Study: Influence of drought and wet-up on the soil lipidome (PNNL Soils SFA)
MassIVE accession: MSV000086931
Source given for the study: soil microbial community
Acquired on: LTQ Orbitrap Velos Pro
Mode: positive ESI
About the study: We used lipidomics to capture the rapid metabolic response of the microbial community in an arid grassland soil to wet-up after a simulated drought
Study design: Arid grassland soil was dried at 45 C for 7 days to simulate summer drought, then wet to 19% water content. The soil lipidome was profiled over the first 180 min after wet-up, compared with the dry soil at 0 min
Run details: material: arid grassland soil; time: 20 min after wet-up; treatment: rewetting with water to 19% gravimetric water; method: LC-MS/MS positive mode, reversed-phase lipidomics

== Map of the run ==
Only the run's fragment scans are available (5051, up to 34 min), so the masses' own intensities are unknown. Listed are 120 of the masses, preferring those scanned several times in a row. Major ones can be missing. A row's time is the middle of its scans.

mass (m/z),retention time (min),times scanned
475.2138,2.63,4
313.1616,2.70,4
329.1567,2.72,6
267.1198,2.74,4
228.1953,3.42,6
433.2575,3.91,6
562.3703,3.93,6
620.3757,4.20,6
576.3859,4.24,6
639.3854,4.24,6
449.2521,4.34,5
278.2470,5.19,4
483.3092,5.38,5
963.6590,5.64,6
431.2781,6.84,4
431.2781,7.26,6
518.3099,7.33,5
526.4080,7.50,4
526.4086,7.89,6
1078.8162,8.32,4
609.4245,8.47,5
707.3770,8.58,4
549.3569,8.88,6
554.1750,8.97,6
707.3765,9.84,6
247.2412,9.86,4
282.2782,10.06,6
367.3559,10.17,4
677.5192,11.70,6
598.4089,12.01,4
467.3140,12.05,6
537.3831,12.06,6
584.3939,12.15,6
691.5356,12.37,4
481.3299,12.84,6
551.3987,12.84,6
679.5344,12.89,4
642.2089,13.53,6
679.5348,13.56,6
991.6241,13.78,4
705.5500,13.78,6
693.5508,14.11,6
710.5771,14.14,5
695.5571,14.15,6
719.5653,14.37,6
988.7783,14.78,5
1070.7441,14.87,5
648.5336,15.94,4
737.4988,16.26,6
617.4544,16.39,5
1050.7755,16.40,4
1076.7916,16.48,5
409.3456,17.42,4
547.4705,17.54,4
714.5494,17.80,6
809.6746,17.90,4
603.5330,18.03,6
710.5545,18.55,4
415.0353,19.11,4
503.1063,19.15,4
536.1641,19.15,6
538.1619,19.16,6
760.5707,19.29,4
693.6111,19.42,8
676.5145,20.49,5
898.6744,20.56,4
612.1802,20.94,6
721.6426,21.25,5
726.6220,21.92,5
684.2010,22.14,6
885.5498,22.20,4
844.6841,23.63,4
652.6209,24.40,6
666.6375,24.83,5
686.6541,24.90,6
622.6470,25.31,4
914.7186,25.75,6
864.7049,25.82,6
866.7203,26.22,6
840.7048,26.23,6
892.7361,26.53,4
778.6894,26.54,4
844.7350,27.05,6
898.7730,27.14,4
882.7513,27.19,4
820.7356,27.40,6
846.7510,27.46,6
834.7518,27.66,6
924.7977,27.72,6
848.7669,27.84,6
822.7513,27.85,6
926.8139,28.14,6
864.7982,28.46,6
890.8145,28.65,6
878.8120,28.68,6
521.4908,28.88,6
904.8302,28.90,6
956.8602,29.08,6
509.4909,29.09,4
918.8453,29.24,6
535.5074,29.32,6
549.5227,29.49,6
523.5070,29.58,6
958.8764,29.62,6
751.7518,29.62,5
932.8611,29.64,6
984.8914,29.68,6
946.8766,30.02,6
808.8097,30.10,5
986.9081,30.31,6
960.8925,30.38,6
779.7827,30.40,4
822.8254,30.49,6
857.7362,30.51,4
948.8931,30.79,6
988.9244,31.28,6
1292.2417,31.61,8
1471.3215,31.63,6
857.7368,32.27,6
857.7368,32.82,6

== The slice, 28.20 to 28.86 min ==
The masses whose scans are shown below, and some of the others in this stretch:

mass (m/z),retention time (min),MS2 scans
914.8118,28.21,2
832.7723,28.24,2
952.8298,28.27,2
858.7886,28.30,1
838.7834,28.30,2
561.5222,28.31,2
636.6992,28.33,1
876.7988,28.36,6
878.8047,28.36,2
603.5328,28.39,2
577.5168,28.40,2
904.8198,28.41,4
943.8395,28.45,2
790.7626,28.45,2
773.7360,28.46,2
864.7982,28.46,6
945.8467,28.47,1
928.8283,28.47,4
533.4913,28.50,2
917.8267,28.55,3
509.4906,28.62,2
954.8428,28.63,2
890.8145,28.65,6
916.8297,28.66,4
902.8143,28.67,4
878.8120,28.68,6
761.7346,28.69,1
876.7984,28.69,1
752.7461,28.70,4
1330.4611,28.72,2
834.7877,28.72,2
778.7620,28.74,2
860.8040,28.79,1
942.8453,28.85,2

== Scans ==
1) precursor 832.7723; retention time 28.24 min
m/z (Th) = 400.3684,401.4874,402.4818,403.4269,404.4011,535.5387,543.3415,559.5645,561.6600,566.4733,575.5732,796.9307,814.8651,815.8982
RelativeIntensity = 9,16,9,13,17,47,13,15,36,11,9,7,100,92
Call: Ion formula probably C53H102NO5+.

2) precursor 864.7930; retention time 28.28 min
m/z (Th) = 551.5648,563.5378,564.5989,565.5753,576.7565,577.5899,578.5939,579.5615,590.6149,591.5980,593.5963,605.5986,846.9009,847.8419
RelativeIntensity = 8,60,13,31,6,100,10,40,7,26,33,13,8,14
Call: Ion formula probably C54H104NO6+. What was isolated is the M+2 isotope of that ion. (p = 0.78)

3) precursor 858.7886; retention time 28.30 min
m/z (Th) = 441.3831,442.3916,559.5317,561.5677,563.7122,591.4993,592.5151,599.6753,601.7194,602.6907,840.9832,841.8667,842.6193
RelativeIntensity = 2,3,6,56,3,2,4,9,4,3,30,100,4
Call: Ion formula probably C55H104NO5+. This scan alone may not settle the call. Some main peaks are unassigned, so the spectrum may be mixed.

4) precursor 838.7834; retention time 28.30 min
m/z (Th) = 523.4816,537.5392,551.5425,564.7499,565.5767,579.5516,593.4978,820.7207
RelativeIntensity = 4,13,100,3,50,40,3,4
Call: Ion formula C52H104NO6+; adduct and structure open. This scan alone may not settle the call.

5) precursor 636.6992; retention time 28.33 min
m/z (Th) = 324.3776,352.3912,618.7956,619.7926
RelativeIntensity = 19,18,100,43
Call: Likely inorganic or metal-containing ion. This scan alone may not settle the call. (p = 0.78)

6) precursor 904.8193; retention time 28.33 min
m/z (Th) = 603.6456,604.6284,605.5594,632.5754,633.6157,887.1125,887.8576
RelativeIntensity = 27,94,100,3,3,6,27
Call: Ion formula probably C57H108NO6+. What was isolated is the M+2 isotope of that ion.

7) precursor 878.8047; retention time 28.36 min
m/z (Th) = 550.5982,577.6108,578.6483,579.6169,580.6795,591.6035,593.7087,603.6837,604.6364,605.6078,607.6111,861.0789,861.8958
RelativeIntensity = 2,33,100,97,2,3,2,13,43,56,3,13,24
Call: Ion formula probably C55H106NO6+. What was isolated is the M+2 isotope of that ion.

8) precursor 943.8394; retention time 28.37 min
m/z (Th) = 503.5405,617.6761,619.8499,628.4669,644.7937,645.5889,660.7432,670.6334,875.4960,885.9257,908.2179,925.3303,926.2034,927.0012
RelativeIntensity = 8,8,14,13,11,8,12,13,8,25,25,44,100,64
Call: Ion formula probably C59H111N2O6+. This ion alone may not settle the call.

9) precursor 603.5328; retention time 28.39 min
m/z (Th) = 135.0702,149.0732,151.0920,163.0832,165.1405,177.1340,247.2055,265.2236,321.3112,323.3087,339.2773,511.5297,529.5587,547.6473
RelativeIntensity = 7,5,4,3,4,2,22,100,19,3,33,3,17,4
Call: Ion formula C39H71O4+; adduct and structure open. This scan alone may not settle the call. Some main peaks are unassigned, so the spectrum may be mixed.

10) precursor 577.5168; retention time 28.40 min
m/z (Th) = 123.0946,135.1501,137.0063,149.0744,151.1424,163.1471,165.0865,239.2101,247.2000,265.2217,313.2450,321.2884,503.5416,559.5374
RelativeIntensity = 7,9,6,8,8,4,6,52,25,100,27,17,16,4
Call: Ion formula C37H69O4+; adduct and structure open. This scan alone may not settle the call. Some main peaks are unassigned, so the spectrum may be mixed.

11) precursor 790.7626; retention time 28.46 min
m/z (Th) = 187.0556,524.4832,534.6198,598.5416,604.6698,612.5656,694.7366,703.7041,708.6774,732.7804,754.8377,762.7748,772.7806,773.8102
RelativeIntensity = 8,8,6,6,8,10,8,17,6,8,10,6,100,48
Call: Ion formula probably C51H100NO4+. This scan alone may not settle the call.

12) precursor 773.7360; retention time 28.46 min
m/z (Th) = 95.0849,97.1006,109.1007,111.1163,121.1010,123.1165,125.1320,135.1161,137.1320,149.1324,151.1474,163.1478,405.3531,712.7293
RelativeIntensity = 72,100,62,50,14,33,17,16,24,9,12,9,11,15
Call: Ion formula probably C51H97O4+. (p = 0.68).
Assigned peaks: 95.0849 C7H11+; 97.1006 C7H13+; 109.1007 C8H13+; 111.1163 C8H15+; 121.1010 C9H13+; 123.1165 C9H15+; 125.1320 C9H17+; 135.1161 C10H15+; 137.1320 C10H17+; 149.1324 C11H17+; 151.1474 C11H19+; 163.1478 C12H19+

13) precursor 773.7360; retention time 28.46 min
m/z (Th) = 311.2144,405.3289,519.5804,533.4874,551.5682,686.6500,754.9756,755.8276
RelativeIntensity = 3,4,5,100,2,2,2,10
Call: Ion formula probably C51H97O4+. This ion alone may not settle the call. Some main peaks are unassigned, so the spectrum may be mixed.

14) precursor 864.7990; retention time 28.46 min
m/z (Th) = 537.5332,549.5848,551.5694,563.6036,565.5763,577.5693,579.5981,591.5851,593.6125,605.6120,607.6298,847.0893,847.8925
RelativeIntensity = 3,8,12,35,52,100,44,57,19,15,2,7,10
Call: Ion formula probably C54H106NO6+. This scan alone may not settle the call.

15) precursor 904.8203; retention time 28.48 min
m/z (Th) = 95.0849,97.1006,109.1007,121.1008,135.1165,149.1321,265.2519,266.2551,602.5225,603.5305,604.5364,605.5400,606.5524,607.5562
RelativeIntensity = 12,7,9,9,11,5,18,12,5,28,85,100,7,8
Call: Ion formula C57H108NO6+; adduct and structure open. What was isolated is the M+2 isotope of that ion.

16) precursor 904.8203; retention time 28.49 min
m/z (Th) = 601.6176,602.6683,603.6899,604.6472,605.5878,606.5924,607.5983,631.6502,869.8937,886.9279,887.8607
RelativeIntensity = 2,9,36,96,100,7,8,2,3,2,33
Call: Ion formula probably C57H108NO6+. What was isolated is the M+2 isotope of that ion.

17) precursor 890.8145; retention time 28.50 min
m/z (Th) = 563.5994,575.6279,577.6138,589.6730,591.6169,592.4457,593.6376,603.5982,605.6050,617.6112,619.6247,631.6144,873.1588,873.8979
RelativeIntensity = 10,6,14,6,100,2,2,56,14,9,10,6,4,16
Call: Ion formula C56H108NO6+; adduct and structure open. This scan alone may not settle the call.

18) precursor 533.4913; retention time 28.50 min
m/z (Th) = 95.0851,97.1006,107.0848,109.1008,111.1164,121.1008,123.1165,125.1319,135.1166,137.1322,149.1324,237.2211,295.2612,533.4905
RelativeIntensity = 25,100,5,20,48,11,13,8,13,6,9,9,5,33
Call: Ion formula probably C35H65O3+. (p = 0.71).
Assigned peaks: 95.0851 C7H11+; 97.1006 C7H13+; 107.0848 C8H11+; 109.1008 C8H13+; 111.1164 C8H15+; 121.1008 C9H13+; 123.1165 C9H15+; 125.1319 C9H17+; 135.1166 C10H15+; 137.1322 C10H17+; 149.1324 C11H17+; 237.2211 C16H29O+; 295.2612 C19H35O2+; 533.4905 C35H65O3+ precursor

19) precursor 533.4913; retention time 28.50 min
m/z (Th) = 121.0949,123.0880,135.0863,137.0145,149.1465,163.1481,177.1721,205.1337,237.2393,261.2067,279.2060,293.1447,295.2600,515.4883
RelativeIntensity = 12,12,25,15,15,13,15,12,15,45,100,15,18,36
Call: Ion formula probably C35H65O3+. This scan alone may not settle the call. Some main peaks are unassigned, so the spectrum may be mixed.

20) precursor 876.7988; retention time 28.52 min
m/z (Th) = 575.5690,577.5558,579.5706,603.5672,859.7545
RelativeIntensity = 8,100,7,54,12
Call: Ion formula probably C55H106NO6+.
Assigned peaks: 577.5558 C38H73O3+; 579.5706 C38H75O3+; 603.5672 C40H75O3+

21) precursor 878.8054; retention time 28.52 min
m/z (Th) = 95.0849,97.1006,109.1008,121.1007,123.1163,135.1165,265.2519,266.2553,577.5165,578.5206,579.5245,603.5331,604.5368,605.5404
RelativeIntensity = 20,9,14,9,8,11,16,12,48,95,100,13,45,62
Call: Ion formula probably C55H106NO6+. What was isolated is the M+2 isotope of that ion.

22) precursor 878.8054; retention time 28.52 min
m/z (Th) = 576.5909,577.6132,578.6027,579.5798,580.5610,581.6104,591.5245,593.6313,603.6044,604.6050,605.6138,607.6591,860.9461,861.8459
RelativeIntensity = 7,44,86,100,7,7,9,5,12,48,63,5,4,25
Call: Ion formula probably C55H106NO6+. What was isolated is the M+2 isotope of that ion.

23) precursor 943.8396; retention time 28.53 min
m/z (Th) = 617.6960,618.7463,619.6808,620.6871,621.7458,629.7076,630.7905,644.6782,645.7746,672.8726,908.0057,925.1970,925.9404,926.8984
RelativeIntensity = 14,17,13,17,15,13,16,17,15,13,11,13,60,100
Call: Ion formula probably C59H111N2O6+. This ion alone may not settle the call.

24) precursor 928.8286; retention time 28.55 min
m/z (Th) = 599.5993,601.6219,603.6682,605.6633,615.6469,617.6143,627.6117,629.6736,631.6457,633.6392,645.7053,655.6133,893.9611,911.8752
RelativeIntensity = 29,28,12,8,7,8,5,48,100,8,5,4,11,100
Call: Ion formula probably C59H110NO6+.

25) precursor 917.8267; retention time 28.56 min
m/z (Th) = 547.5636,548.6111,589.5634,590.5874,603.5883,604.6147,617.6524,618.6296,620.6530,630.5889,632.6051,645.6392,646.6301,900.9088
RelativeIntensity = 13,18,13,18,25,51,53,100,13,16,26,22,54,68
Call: Ion formula probably C57H109N2O6+. This ion alone may not settle the call.

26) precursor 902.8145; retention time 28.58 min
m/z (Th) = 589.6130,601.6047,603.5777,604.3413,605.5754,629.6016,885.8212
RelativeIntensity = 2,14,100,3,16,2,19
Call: Ion formula C57H108NO6+; adduct and structure open. This scan alone may not settle the call.

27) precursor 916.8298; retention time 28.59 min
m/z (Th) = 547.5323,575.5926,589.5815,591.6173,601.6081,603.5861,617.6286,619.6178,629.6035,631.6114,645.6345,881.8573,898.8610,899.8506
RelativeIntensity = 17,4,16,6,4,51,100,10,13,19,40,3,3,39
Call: Ion formula probably C58H110NO6+. This scan alone may not settle the call.

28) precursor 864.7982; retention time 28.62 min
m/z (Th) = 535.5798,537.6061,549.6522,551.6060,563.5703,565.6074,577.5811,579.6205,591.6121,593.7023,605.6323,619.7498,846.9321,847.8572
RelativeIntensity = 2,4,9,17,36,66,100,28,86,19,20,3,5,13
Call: Ion formula probably C54H106NO6+. This scan alone may not settle the call.

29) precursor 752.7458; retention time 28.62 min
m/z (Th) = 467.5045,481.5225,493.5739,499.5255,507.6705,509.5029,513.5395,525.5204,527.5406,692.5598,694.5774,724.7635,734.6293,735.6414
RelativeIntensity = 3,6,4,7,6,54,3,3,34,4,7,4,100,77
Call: Ion formula probably C48H98NO4+. This scan alone may not settle the call.

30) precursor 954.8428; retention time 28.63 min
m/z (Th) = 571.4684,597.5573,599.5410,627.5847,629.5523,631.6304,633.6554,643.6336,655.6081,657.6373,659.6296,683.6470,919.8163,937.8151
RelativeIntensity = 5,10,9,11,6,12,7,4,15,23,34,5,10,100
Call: Ion formula probably C61H112NO6+.
Assigned peaks: 571.4684 C37H63O4+; 597.5573 C41H73O2+; 657.6373 C41H85O5+; 659.6296 C44H83O3+; 937.8151 C61H109O6+

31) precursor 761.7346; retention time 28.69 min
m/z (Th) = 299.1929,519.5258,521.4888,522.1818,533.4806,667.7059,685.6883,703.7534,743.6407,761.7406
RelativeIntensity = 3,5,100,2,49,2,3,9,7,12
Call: Ion formula probably C50H97O4+. This scan alone may not settle the call.

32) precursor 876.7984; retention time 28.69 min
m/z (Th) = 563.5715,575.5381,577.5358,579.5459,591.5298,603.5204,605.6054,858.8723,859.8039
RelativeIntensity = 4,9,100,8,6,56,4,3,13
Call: Ion formula probably C55H106NO6+. This scan alone may not settle the call.

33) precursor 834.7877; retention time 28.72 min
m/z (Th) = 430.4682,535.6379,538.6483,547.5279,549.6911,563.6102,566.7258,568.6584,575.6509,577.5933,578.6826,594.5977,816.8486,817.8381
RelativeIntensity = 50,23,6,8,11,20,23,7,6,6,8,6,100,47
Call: Ion formula probably C53H104NO5+.

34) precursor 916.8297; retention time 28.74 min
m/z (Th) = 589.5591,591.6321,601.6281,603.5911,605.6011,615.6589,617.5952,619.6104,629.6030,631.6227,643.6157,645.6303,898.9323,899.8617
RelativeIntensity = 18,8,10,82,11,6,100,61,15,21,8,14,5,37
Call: Ion formula probably C58H110NO6+.

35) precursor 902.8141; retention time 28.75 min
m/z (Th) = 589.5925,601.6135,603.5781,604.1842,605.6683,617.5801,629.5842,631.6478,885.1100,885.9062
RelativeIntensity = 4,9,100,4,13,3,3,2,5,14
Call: Ion formula probably C57H108NO6+.

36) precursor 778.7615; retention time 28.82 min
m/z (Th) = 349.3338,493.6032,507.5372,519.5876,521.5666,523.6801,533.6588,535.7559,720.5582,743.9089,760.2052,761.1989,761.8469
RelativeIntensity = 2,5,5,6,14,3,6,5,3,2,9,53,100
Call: Ion formula probably C50H100NO4+. This scan alone may not settle the call. Some main peaks are unassigned, so the spectrum may be mixed.

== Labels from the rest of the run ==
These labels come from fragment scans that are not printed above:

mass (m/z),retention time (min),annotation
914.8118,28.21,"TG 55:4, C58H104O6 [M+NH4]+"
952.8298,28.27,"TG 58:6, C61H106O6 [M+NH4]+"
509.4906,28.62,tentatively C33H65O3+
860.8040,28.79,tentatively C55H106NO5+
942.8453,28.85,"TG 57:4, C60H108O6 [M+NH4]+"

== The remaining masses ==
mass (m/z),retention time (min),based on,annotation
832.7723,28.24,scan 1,tentatively C53H102NO5+
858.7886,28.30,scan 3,tentatively C55H104NO5+ (the spectrum may be mixed)
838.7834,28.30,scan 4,probably C52H104NO6+
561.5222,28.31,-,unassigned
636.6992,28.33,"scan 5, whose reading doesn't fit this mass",unassigned
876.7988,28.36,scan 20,tentatively C55H106NO6+
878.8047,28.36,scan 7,perhaps an isotope peak of C55H106NO6+
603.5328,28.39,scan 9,probably C39H71O4+ (the spectrum may be mixed)
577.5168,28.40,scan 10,probably C37H69O4+ (the spectrum may be mixed)
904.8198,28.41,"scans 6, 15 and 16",perhaps an isotope peak of C57H108NO6+
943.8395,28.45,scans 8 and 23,tentatively C59H111N2O6+
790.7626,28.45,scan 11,tentatively C51H100NO4+
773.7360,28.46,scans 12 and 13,tentatively C51H97O4+
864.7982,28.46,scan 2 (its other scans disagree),perhaps an isotope peak of C54H104NO6+
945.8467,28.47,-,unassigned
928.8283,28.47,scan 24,tentatively C59H110NO6+
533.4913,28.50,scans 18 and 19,tentatively C35H65O3+
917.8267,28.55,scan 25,tentatively C57H109N2O6+
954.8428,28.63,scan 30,tentatively C61H112NO6+
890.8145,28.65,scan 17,probably C56H108NO6+
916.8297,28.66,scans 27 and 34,tentatively C58H110NO6+
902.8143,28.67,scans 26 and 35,probably C57H108NO6+
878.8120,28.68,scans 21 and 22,perhaps an isotope peak of C55H106NO6+
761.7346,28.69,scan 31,tentatively C50H97O4+
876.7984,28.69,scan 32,tentatively C55H106NO6+
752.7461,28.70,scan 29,tentatively C48H98NO4+
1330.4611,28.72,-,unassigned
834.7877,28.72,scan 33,tentatively C53H104NO5+
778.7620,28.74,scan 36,tentatively C50H100NO4+ (the spectrum may be mixed)